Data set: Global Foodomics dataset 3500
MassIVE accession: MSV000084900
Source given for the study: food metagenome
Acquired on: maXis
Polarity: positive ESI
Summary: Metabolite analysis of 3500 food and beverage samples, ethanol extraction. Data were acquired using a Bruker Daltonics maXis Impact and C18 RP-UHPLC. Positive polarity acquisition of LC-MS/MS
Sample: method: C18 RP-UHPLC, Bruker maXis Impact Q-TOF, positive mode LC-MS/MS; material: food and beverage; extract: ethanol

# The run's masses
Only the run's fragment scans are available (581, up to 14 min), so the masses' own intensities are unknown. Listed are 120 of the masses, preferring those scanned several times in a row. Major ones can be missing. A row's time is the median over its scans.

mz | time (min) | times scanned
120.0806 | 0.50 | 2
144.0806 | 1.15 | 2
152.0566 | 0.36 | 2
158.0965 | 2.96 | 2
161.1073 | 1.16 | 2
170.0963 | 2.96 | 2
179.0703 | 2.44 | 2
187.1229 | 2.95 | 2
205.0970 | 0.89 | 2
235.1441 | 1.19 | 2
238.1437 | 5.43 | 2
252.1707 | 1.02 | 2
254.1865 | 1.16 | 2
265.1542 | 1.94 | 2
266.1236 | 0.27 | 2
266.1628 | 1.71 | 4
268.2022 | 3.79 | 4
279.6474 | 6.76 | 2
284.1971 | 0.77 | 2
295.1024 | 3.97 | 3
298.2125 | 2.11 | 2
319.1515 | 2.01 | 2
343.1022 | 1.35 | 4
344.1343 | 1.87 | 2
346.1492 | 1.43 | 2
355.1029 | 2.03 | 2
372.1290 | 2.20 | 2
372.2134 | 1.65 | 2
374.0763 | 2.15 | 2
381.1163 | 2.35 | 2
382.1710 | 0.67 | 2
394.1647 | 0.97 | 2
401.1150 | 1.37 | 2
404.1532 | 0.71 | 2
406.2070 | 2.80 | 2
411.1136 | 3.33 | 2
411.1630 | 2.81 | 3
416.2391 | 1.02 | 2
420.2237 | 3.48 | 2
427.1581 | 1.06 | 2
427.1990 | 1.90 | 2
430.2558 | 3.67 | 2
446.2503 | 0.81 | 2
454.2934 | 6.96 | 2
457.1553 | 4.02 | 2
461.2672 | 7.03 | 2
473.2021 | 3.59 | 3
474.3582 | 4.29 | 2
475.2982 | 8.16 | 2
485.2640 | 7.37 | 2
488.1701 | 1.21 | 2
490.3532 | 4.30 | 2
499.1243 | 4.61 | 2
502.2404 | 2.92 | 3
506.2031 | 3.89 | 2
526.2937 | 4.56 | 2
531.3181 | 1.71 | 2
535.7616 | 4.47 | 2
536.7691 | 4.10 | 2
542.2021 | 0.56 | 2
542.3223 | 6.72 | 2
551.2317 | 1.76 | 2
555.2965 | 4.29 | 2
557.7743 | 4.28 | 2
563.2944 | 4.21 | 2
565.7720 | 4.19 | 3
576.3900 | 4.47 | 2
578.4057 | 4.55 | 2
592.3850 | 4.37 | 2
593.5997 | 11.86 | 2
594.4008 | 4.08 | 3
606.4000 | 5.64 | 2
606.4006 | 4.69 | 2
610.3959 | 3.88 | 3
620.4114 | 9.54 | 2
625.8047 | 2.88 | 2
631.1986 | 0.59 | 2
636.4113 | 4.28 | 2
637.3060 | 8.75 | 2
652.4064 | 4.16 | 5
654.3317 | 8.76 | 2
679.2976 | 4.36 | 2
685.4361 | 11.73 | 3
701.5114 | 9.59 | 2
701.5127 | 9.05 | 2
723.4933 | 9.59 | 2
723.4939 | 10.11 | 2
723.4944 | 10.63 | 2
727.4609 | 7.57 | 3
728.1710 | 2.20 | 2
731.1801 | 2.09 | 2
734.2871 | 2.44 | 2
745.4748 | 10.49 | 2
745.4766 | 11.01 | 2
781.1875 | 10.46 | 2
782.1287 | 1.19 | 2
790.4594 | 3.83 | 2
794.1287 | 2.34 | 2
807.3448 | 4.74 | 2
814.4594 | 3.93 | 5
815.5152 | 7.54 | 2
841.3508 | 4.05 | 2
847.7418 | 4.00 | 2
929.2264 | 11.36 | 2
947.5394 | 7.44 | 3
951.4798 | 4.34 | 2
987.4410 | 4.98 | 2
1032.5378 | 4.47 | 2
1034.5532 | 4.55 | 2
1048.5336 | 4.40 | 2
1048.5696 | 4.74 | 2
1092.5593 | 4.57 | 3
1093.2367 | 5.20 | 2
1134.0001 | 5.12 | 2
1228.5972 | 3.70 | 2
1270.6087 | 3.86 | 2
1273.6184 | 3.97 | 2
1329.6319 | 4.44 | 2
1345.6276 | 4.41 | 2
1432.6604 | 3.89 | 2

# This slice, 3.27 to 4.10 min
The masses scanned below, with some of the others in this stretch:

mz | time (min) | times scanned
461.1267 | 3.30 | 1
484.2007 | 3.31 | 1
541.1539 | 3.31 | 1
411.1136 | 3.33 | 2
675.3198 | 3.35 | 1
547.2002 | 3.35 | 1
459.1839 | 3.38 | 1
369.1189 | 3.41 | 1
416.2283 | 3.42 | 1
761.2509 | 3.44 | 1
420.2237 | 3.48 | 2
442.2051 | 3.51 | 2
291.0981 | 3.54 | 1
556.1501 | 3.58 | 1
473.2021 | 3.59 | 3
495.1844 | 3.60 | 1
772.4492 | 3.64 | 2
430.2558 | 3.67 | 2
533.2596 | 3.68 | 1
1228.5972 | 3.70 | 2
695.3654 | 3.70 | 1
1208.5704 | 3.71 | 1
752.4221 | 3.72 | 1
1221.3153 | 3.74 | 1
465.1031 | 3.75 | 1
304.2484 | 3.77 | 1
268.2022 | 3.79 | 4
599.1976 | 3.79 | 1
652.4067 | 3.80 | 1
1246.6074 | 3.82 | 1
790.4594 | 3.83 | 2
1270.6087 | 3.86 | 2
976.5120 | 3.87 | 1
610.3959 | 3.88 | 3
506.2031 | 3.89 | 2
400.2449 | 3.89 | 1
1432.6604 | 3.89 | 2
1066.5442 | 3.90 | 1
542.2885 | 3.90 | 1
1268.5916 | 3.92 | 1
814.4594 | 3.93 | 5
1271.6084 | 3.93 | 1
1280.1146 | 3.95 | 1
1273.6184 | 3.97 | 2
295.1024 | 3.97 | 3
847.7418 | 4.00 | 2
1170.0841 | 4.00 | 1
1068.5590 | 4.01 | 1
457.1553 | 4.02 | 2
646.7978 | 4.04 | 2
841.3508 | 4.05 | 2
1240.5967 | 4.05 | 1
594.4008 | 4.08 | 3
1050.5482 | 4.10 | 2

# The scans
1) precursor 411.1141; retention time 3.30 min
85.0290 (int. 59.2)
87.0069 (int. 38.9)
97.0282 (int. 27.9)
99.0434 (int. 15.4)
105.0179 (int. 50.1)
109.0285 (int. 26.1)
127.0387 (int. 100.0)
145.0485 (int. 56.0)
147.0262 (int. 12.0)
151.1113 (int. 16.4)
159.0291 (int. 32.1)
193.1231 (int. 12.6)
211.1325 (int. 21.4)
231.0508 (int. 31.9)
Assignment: Best ion formula, uncertain: C15H23O13+.
Annotated peaks:
- 85.0290: C4H5O2+
- 87.0069: C3H3O3+
- 97.0282: C5H5O2+
- 99.0434: C5H7O2+
- 105.0179: C3H5O4+
- 109.0285: C6H5O2+
- 127.0387: C6H7O3+
- 145.0485: C6H9O4+
- 151.1113: C10H15O+
- 159.0291: C6H7O5+
- 193.1231: C12H17O2+
- 211.1325: C12H19O3+
Possible structures for C15H24O14 [M+H-H2O]+ (probability):
- O=C(O)CC(=O)OCC1OC(OC2C(CO)OC(O)C(O)C2O)C(O)C(O)C1O (in silico): 0.11
- O=C(O)CC(=O)OCC1OC(OCC2OC(O)C(O)C(O)C2O)C(O)C(O)C1O (in silico): 0.06
- something else: 0.83

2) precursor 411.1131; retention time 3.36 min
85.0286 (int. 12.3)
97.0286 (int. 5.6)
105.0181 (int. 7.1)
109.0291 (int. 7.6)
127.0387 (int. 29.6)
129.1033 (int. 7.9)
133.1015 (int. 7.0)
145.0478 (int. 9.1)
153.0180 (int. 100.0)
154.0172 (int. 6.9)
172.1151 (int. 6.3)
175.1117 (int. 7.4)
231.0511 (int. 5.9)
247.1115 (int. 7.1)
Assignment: Best ion formula, uncertain: C15H23O13+. A better scan would help confirm this.
Annotated peaks:
- 85.0286: C4H5O2+
- 97.0286: C5H5O2+
- 105.0181: C3H5O4+
- 109.0291: C6H5O2+
- 127.0387: C6H7O3+
- 133.1015: C10H13+
- 153.0180: C7H5O4+
- 175.1117: C12H15O+
Possible structures for C15H24O14 [M+H-H2O]+ (probability):
- O=C(O)CC(=O)OCC1OC(OC2C(CO)OC(O)C(O)C2O)C(O)C(O)C1O (in silico): 0.08
- O=C(O)CC(=O)OCC1OC(OCC2OC(O)C(O)C(O)C2O)C(O)C(O)C1O (in silico): 0.04
- something else: 0.88

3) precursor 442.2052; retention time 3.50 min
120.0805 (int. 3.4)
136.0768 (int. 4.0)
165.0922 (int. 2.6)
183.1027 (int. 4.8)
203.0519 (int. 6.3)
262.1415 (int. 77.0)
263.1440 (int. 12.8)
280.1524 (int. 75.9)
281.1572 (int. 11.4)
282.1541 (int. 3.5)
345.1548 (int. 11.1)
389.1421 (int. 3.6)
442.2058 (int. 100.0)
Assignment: C19H33NNaO9+; most likely C19H33NO9 as [M+Na]+. No structure assigned.
Annotated peaks:
- 120.0805: C8H10N+
- 203.0519: C6H12NaO6+
- 262.1415: C13H21NNaO3+
- 280.1524: C13H23NNaO4+
- 345.1548: C16H25O8+ (C3H8NNaO lost)
- 442.2058: C19H33NNaO9+ precursor

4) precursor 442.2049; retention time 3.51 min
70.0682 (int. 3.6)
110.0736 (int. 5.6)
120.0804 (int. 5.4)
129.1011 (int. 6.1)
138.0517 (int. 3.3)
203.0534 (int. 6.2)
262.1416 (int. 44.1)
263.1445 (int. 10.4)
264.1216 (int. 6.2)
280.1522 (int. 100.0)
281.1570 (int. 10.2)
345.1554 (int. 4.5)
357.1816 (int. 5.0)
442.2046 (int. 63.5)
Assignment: C19H33NNaO9+; most likely C19H33NO9 as [M+Na]+. No structure assigned.
Annotated peaks:
- 120.0804: C8H10N+
- 203.0534: C6H12NaO6+
- 262.1416: C13H21NNaO3+
- 280.1522: C13H23NNaO4+
- 345.1554: C16H25O8+ (C3H8NNaO lost)
- 442.2046: C19H33NNaO9+ precursor

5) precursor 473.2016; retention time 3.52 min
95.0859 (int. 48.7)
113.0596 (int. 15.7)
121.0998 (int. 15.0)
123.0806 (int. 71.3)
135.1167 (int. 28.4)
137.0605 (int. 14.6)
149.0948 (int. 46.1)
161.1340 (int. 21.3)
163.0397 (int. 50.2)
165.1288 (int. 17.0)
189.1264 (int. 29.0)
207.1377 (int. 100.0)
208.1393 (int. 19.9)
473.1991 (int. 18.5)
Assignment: C22H33O11+; most likely C22H32O11 as [M+H]+. No structure assigned. A better scan would help confirm this.
Annotated peaks:
- 95.0859: C7H11+
- 113.0596: C6H9O2+
- 123.0806: C8H11O+
- 135.1167: C10H15+
- 137.0605: C8H9O2+
- 163.0397: C9H7O3+
- 189.1264: C13H17O+
- 207.1377: C13H19O2+
- 473.1991: C22H33O11+ precursor

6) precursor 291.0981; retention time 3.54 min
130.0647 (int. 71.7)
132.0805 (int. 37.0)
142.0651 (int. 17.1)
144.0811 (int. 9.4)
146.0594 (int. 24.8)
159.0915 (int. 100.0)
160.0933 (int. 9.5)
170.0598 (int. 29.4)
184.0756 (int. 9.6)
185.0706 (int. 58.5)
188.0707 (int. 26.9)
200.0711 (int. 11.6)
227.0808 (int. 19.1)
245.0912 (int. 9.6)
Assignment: Tentatively Malonyltryptophan, O=C(O)CC(=O)NC(Cc1c[nH]c2ccccc12)C(=O)O (C14H14N2O5, [M+H]+). Likely class: Carboxylic acids and derivatives.
Annotated peaks:
- 130.0647: C9H8N+
- 132.0805: C9H10N+
- 142.0651: C10H8N+
- 144.0811: C10H10N+
- 146.0594: C9H8NO+
- 159.0915: C10H11N2+
- 170.0598: C11H8NO+
- 184.0756: C12H10NO+
- 185.0706: C11H9N2O+
- 188.0707: C11H10NO2+
- 200.0711: C12H10NO2+ (C2H5NO3 lost)
- 227.0808: C13H11N2O2+ (CH2O2 + H2O lost)
- 245.0912: C13H13N2O3+ (CH2O2 lost)
Possible structures for C14H14N2O5 [M+H]+ (probability):
- Malonyltryptophan, O=C(O)CC(=O)NC(Cc1c[nH]c2ccccc12)C(=O)O: 0.67
- something else: 0.33

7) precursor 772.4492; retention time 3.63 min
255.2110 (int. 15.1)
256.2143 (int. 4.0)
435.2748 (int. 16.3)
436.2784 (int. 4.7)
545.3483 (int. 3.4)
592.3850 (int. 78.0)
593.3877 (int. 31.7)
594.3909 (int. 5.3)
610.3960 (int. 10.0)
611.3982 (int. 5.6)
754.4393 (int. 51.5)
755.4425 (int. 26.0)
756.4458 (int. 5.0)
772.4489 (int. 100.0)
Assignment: C39H66NO14+; most likely C39H65NO14 as [M+H]+. No structure assigned. Likely class: Steroids and steroid derivatives.
Annotated peaks:
- 255.2110: C19H27+
- 435.2748: C25H39O6+
- 545.3483: C32H49O7+
- 592.3850: C33H54NO8+
- 610.3960: C33H56NO9+
- 611.3982: C30H59O12+
- 754.4393: C39H64NO13+ (H2O lost)
- 755.4425: C39H65NO13+•
- 772.4489: C39H66NO14+ precursor

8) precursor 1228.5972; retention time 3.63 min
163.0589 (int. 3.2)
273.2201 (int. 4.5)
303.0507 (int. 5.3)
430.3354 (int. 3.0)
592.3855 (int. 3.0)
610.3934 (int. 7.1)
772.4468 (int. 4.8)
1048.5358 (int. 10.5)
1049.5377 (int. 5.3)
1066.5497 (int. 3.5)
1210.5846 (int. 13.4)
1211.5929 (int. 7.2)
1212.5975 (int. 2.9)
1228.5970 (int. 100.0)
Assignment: C56H94NO28+; most likely C56H93NO28 as [M+H]+. No structure assigned. Likely class: Steroids and steroid derivatives.
Annotated peaks:
- 273.2201: C19H29O+
- 303.0507: C15H11O7+
- 772.4468: C39H66NO14+
- 1049.5377: C47H85O25+
- 1210.5846: C56H92NO27+ (H2O lost)
- 1211.5929: C56H93NO27+•
- 1228.5970: C56H94NO28+ precursor
Possible structures for C56H93NO28 [M+H]+ (probability):
- CC1C2NCC(COC3OC(CO)C(O)C(O)C3O)CC2(O)OC2CC3C4CCC5CC(OC6OC(CO)C(OC7OC(CO)C(O)C(OC8OCC(O)C(O)C8O)C7OC7OC(CO)C(O)C(O)C7O)C(O)C6O)CCC5(C)C4CCC3(C)C21: 0.07
- CC1C2C(CC3C4CCC5CC(OC6OC(CO)C(OC7OC(CO)C(O)C(OC8OCC(O)C(O)C8O)C7OC7OC(CO)C(O)C(O)C7O)C(O)C6O)CCC5(C)C4CCC32C)OC12NCC(COC1OC(CO)C(O)C(O)C1O)CC2O (in silico): 0.03
- something else: 0.90

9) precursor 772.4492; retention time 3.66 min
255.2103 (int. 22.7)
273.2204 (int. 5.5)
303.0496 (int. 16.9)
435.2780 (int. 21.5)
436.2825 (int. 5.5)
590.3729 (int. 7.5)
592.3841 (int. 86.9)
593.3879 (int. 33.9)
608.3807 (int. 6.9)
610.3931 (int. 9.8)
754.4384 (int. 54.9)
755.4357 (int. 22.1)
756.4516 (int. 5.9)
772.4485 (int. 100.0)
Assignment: C39H66NO14+; most likely C39H65NO14 as [M+H]+. No structure assigned. Likely class: Steroids and steroid derivatives.
Annotated peaks:
- 255.2103: C19H27+
- 273.2204: C19H29O+
- 303.0496: C15H11O7+
- 590.3729: C26H56NO13+
- 592.3841: C33H54NO8+
- 608.3807: C33H54NO9+
- 610.3931: C33H56NO9+
- 754.4384: C39H64NO13+ (H2O lost)
- 772.4485: C39H66NO14+ precursor

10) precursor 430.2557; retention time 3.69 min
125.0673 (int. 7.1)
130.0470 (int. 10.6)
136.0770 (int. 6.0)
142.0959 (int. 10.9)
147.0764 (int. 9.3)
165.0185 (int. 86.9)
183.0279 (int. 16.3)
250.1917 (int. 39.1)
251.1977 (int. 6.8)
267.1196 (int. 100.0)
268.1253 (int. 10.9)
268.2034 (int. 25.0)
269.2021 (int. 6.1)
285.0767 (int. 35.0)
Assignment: C20H36N3O7+; most likely C20H35N3O7 as [M+H]+. No structure assigned. Likely class: Fatty Acyls. A better scan would help confirm this.
Annotated peaks:
- 147.0764: C5H11N2O3+
- 165.0185: C8H5O4+
- 183.0279: C8H7O5+
- 250.1917: C14H24N3O+
- 267.1196: C9H19N2O7+
- 269.2021: C18H25N2+
Possible structures for C20H35N3O7 [M+H]+ (probability):
- CCCCCCCC(=O)NC(COC1OC(CO)C(O)C(O)C1O)Cc1cnc[nH]1 (in silico): 0.20
- something else: 0.80

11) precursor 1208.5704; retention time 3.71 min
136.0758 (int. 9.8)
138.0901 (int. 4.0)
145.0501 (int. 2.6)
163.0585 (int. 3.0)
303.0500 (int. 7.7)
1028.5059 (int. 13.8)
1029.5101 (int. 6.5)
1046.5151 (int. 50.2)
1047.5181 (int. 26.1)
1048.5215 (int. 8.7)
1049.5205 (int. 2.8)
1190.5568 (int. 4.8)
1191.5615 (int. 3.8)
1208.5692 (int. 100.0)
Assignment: Neutral losses: C6H10O5 to 1046.5151, C6H12O6 to 1028.5059. By mass alone: 136.0758 C8H10NO+.

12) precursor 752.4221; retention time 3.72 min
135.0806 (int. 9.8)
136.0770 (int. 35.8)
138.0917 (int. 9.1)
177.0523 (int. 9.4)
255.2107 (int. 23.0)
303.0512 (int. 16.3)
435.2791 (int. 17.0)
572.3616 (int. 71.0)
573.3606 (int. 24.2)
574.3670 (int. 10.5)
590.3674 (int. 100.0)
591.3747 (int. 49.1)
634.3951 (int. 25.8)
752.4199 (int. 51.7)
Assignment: Neutral losses: C6H10O5 to 590.3674. By mass alone: 138.0917 C8H12NO+, 135.0806 C9H11O+.

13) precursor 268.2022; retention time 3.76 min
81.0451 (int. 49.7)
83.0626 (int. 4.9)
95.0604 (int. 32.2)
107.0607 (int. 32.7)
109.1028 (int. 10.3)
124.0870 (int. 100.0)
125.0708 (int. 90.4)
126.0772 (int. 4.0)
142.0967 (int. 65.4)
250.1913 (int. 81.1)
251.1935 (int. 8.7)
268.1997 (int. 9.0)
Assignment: Tentatively CCCCCCCC(=O)NC(CO)Cc1cnc[nH]1 (C14H25N3O2, [M+H]+). Likely class: Fatty Acyls.
Annotated peaks:
- 81.0451: C4H5N2+
- 95.0604: C5H7N2+
- 107.0607: C6H7N2+
- 124.0870: C6H10N3+
- 125.0708: C6H9N2O+
- 142.0967: C6H12N3O+
- 250.1913: C14H24N3O+ (H2O lost)
- 268.1997: C14H26N3O2+ precursor
Possible structures for C14H25N3O2 [M+H]+ (probability):
- CCCCCCCC(=O)NC(CO)Cc1cnc[nH]1: 0.64
- something else: 0.36

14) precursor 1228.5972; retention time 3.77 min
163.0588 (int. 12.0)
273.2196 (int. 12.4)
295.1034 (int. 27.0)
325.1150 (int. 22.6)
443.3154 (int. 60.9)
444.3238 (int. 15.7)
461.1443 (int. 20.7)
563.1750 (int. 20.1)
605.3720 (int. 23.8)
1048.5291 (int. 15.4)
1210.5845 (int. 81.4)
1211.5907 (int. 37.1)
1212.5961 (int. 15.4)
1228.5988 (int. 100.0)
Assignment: Best ion formula, uncertain: C56H94NO28+. Likely class: Steroids and steroid derivatives.
Annotated peaks:
- 325.1150: C15H19NO7+•
- 443.3154: C28H43O4+
- 444.3238: C28H44O4+•
- 461.1443: C23H25O10+
- 1048.5291: C50H82NO22+
- 1210.5845: C56H92NO27+ (H2O lost)
- 1228.5988: C56H94NO28+ precursor

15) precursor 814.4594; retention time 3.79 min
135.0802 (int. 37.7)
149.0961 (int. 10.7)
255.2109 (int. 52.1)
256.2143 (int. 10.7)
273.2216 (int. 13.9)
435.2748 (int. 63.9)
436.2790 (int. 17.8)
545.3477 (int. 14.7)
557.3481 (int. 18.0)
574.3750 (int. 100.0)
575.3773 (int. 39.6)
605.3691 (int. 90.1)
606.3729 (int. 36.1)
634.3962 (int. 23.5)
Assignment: Neutral losses: C6H12O6 to 634.3962. By mass alone: 149.0961 C10H13O+, 135.0802 C9H11O+.

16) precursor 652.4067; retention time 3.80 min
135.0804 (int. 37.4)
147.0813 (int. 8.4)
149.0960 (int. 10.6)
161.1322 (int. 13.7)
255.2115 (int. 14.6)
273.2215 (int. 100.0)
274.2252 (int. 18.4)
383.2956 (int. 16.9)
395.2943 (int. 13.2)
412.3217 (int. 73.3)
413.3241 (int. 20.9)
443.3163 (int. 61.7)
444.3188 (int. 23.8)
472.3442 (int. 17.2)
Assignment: Best ion formula, uncertain: C35H58NO10+.
Annotated peaks:
- 135.0804: C9H11O+
- 147.0813: C10H11O+
- 149.0960: C10H13O+
- 161.1322: C12H17+
- 255.2115: C19H27+
- 273.2215: C19H29O+
- 383.2956: C26H39O2+
- 395.2943: C27H39O2+
- 412.3217: C27H42NO2+
- 443.3163: C28H43O4+

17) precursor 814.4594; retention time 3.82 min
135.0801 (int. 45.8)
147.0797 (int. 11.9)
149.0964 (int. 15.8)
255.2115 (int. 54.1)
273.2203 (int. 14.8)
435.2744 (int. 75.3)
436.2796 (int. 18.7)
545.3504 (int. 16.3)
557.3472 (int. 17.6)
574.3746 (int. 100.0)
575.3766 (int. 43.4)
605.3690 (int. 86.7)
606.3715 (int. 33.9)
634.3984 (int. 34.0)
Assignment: By mass alone: 149.0964 C10H13O+, 135.0801 C9H11O+.

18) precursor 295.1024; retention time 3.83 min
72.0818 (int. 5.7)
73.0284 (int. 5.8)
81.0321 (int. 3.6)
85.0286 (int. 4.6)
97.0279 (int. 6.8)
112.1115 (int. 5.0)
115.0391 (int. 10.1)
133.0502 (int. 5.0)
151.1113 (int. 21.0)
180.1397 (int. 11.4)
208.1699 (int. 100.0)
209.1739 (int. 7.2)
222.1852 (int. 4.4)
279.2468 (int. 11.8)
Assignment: The ion is C11H19O9+. A better scan would help confirm this. Much of the strong signal is not assigned to this ion.

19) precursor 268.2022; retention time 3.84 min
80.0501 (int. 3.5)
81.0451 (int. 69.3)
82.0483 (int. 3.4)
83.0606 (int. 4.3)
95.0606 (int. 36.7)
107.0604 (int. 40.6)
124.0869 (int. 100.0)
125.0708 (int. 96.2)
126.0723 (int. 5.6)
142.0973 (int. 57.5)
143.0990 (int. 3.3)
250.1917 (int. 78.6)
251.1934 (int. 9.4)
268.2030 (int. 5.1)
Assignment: Tentatively CCCCCCCC(=O)NC(CO)Cc1cnc[nH]1 (C14H25N3O2, [M+H]+). Likely class: Fatty Acyls.
Annotated peaks:
- 81.0451: C4H5N2+
- 83.0606: C4H7N2+
- 95.0606: C5H7N2+
- 107.0604: C6H7N2+
- 124.0869: C6H10N3+
- 125.0708: C6H9N2O+
- 142.0973: C6H12N3O+
- 250.1917: C14H24N3O+ (H2O lost)
- 268.2030: C14H26N3O2+ precursor
Possible structures for C14H25N3O2 [M+H]+ (probability):
- CCCCCCCC(=O)NC(CO)Cc1cnc[nH]1: 0.64
- something else: 0.36

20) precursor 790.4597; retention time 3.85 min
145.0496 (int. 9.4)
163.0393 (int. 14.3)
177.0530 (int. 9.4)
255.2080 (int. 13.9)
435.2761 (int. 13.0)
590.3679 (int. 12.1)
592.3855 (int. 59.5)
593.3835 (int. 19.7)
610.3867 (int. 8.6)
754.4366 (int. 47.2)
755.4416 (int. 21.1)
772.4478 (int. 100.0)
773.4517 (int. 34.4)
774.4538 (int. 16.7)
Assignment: Neutral losses: H2O to 772.4478, 2 H2O to 754.4366. By mass alone: 145.0496 C6H9O4+.

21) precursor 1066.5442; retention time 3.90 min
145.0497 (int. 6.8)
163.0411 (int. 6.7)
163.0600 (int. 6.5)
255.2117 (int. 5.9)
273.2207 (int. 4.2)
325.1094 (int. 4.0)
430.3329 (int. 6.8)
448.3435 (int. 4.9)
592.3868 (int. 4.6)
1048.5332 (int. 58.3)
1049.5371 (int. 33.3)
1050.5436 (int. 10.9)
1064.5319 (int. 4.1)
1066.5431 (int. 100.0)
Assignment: Neutral losses: H2O to 1048.5332. By mass alone: 163.0600 C6H11O5+, 145.0497 C6H9O4+.

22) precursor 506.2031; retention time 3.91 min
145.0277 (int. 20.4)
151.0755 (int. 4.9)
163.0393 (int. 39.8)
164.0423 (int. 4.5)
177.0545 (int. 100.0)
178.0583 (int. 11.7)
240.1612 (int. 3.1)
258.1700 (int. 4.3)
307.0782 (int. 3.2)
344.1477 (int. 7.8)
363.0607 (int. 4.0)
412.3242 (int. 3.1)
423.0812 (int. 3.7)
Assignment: C25H32NO10+; most likely C25H28O10 as [M+NH4]+. No structure assigned.
Annotated peaks:
- 145.0277: C9H5O2+
- 151.0755: C9H11O2+
- 163.0393: C9H7O3+
- 177.0545: C10H9O3+
- 258.1700: C13H24NO4+
- 344.1477: C19H22NO5+
Possible structures for C25H28O10 [M+NH4]+ (probability):
- C=CCc1ccc(OC2OC(COC(=O)C=Cc3ccc(O)c(O)c3)C(O)C(O)C2O)c(OC)c1: 0.40
- something else: 0.60

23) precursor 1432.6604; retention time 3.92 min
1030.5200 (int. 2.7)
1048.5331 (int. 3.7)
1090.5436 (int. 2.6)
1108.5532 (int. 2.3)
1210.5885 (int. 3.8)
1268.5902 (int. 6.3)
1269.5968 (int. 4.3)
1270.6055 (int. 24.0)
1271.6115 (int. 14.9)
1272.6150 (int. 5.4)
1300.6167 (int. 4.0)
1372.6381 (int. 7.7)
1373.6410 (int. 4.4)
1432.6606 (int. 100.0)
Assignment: Neutral losses: C2H4O2 to 1372.6381, C5H8O4 to 1300.6167, C6H10O5 to 1270.6055.

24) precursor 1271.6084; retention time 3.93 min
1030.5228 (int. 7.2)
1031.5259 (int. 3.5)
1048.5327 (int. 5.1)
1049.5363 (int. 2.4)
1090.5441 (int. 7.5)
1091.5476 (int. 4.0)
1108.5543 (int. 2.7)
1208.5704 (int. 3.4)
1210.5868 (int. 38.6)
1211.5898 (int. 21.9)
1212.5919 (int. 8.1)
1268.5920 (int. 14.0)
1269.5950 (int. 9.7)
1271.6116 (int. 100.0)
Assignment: C58H96NO29+; most likely C58H95NO29 as [M+H]+. No structure assigned. Likely class: Steroids and steroid derivatives. The selected precursor is its M+1 isotope peak.

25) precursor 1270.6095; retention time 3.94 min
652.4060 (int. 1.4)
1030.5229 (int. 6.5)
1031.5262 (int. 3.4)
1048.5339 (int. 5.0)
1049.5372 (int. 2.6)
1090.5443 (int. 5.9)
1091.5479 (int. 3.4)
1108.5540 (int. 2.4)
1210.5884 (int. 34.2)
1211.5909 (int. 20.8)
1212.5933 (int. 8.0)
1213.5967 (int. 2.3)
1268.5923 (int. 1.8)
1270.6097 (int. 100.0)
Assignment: C58H96NO29+; most likely C58H95NO29 as [M+H]+. No structure assigned. Likely class: Steroids and steroid derivatives.
Annotated peaks:
- 1031.5262: C47H83O24+
- 1049.5372: C47H85O25+
- 1090.5443: C52H84NO23+
- 1091.5479: C49H87O26+
- 1108.5540: C52H86NO24+
- 1210.5884: C56H92NO27+ (C2H4O2 lost)
- 1211.5909: C56H93NO27+•
- 1270.6097: C58H96NO29+ precursor
Possible structures for C58H95NO29 [M+H]+ (probability):
- Esculeoside A, CC(=O)OC1CC(COC2OC(CO)C(O)C(O)C2O)CNC12OC1CC3C4CCC5CC(OC6OC(CO)C(OC7OC(CO)C(O)C(OC8OCC(O)C(O)C8O)C7OC7OC(CO)C(O)C(O)C7O)C(O)C6O)CCC5(C)C4CCC3(C)C1C2C: 0.47
- CC(=O)OC1C(OC2OC(CO)C(O)C(O)C2O)C(C)CNC12OC1CC3C4CCC5CC(OC6OC(CO)C(OC7OC(CO)C(O)C(OC8OCC(O)C(O)C8O)C7OC7OC(CO)C(O)C(O)C7O)C(O)C6O)CCC5(C)C4CCC3(C)C1C2C: 0.09
- CC(=O)OC1CC(COC2OC(CO)C(O)C(O)C2O)CNC12OC1CC3C4CCC5CC(OC6OC(CO)C(OC7OC(CO)C(OC8OCC(O)C(O)C8O)C(O)C7OC7OC(CO)C(O)C(O)C7O)C(O)C6O)CCC5(C)C4CCC3(C)C1C2C: 0.09
- CC(=O)OC1CC(COC2OC(CO)C(O)C(O)C2O)CNC12OC1CC3C4CCC5CC(OC6OC(CO)C(OC7OC(CO)C(O)C(O)C7OC7OC(CO)C(O)C(OC8OCC(O)C(O)C8O)C7O)C(O)C6O)CCC5(C)C4CCC3(C)C1C2C: 0.06
- something else: 0.29

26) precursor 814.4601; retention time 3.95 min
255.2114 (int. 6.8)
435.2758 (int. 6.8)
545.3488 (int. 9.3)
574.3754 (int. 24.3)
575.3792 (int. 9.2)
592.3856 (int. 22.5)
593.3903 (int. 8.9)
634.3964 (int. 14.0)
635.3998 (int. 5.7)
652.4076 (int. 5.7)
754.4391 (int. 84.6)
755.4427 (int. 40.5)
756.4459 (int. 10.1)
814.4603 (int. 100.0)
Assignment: Neutral losses: C2H4O2 to 754.4391, C6H12O6 to 634.3964.

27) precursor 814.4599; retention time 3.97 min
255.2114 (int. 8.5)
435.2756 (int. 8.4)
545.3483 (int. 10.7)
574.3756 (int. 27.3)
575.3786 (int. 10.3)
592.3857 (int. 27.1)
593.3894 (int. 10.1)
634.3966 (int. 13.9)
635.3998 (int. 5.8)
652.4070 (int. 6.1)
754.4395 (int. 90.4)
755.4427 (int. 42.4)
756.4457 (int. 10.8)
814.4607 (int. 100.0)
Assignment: Neutral losses: C2H4O2 to 754.4395, C6H12O6 to 634.3966.

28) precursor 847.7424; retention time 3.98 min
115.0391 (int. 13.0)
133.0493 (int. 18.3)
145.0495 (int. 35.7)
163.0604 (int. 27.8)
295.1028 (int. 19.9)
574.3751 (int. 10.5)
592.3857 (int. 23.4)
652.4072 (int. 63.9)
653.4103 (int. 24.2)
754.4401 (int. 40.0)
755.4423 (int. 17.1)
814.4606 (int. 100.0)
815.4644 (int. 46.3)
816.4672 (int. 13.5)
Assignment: By mass alone: 145.0495 C6H9O4+, 115.0391 C5H7O3+.

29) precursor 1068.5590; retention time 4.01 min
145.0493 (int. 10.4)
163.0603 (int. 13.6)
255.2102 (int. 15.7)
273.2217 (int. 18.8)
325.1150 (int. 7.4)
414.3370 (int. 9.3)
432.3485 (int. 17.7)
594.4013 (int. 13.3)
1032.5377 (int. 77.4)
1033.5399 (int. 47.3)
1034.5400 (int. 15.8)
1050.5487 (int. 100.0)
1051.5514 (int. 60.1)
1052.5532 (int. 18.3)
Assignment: Best ion formula, uncertain: C50H86NO23+.
Annotated peaks:
- 145.0493: C6H9O4+
- 163.0603: C6H11O5+
- 255.2102: C19H27+
- 273.2217: C19H29O+
- 414.3370: C27H44NO2+
- 432.3485: C27H46NO3+
- 594.4013: C33H56NO8+
- 1032.5377: C50H82NO21+ (2 H2O lost)
- 1033.5399: C50H83NO21+•
- 1050.5487: C50H84NO22+ (H2O lost)
- 1051.5514: C50H85NO22+•

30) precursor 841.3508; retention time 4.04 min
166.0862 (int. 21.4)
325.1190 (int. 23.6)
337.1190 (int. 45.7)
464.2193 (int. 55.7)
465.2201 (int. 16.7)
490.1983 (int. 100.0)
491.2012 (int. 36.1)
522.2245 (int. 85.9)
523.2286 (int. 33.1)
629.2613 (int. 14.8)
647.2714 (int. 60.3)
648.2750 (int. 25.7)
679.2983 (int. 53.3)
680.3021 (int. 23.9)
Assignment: Best ion formula, uncertain: C41H53N4O15+.
Annotated peaks:
- 166.0862: C9H12NO2+
- 325.1190: C18H17N2O4+
- 679.2983: C35H43N4O10+
Possible structures for C41H52N4O15 [M+H]+ (probability):
- COC(=O)C1C(=O)c2c([nH]c(Cc3[nH]c(C=O)c(C)c3CCOC3OC(CO)C(O)C(O)C3O)c2C)C1c1[nH]c(CC2NC(=O)C(C(O)CO)=C2C)c(C)c1CCC(=O)O: 0.28
- something else: 0.72

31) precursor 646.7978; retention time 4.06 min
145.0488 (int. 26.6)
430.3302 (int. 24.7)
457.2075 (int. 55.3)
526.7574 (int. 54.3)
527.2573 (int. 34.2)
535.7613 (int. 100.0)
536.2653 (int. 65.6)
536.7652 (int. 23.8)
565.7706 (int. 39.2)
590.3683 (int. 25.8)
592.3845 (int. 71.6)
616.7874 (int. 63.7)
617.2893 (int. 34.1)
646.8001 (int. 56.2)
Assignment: Neutral losses: CH2O to 616.7874.

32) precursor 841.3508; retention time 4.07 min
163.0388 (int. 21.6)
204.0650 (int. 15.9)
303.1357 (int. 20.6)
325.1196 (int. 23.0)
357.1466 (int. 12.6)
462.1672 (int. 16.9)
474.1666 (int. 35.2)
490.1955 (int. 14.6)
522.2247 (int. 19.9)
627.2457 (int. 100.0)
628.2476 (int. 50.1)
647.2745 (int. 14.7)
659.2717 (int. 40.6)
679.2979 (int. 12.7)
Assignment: Best ion formula, uncertain: C41H53N4O15+. A better scan would help confirm this.
Annotated peaks:
- 163.0388: C9H7O3+
- 204.0650: C11H10NO3+
- 303.1357: C19H17N3O+•
- 325.1196: C21H15N3O+•
- 357.1466: C22H19N3O2+•
- 474.1666: C26H24N3O6+
- 490.1955: C27H28N3O6+
- 628.2476: C31H38N3O11+
- 679.2979: C35H43N4O10+
Possible structures for C41H52N4O15 [M+H]+ (probability):
- COC(=O)C1C(=O)c2c([nH]c(Cc3[nH]c(C=O)c(C)c3CCOC3OC(CO)C(O)C(O)C3O)c2C)C1c1[nH]c(CC2NC(=O)C(C(O)CO)=C2C)c(C)c1CCC(=O)O: 0.17
- something else: 0.83

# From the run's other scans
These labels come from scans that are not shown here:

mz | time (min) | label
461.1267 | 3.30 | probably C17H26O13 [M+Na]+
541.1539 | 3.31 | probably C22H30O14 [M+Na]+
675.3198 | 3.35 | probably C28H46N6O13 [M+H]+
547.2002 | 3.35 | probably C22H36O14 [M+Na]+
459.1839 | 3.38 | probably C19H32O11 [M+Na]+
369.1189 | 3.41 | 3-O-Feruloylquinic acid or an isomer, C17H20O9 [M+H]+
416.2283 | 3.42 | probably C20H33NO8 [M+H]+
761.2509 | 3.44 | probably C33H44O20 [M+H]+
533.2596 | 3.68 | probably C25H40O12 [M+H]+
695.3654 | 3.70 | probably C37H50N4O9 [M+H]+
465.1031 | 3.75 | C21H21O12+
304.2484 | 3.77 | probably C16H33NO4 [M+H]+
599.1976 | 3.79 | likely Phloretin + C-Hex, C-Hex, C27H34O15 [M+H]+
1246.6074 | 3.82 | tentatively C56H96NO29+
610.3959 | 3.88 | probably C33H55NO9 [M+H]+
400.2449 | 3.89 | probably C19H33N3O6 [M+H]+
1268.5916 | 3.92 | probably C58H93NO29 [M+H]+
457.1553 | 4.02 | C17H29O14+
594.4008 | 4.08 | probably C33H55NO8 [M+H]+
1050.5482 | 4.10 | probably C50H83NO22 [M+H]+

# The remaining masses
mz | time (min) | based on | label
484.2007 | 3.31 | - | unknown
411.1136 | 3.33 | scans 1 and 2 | tentatively C15H23O13+
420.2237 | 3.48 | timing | probably [M+H]+ of the molecule that gives 442.2051 (C19H33NO9)
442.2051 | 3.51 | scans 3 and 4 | probably C19H33NO9 [M+Na]+
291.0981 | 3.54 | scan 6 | tentatively Malonyltryptophan, C14H14N2O5 [M+H]+
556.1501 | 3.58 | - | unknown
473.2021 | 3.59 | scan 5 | probably C22H32O11 [M+H]+
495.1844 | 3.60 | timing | probably [M+Na]+ of the molecule that gives 473.2021 (C22H32O11)
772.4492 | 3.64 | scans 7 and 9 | probably C39H65NO14 [M+H]+
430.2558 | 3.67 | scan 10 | probably C20H35N3O7 [M+H]+
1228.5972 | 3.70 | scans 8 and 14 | probably C56H93NO28 [M+H]+
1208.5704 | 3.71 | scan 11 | unknown
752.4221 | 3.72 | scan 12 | unknown
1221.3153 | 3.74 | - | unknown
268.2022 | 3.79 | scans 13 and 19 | tentatively CCCCCCCC(=O)NC(CO)Cc1cnc[nH]1, C14H25N3O2 [M+H]+
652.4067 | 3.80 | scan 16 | tentatively C35H58NO10+
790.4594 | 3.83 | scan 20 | unknown
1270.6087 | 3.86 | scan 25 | probably C58H95NO29 [M+H]+
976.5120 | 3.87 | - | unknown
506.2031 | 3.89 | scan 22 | probably C25H28O10 [M+NH4]+
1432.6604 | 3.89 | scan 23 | unknown
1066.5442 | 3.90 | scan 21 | unknown
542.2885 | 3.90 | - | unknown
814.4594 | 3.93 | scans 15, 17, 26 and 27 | unknown
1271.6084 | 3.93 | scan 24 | perhaps an isotope peak of C58H96NO29+
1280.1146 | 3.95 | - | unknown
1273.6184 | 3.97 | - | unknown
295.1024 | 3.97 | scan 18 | probably C11H19O9+ (the spectrum may be mixed)
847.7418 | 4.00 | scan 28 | unknown
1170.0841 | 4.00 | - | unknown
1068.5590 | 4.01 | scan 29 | tentatively C50H86NO23+
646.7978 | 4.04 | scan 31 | unknown
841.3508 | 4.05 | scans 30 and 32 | tentatively C41H53N4O15+
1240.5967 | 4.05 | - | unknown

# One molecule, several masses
- At 3.51 min, 2 masses probably come from one molecule, C19H33NO9: 442.2051 [M+Na]+ and 420.2237 [M+H]+.
- At 3.59 min, 2 masses probably come from one molecule, C22H32O11: 473.2021 [M+H]+ and 495.1844 [M+Na]+.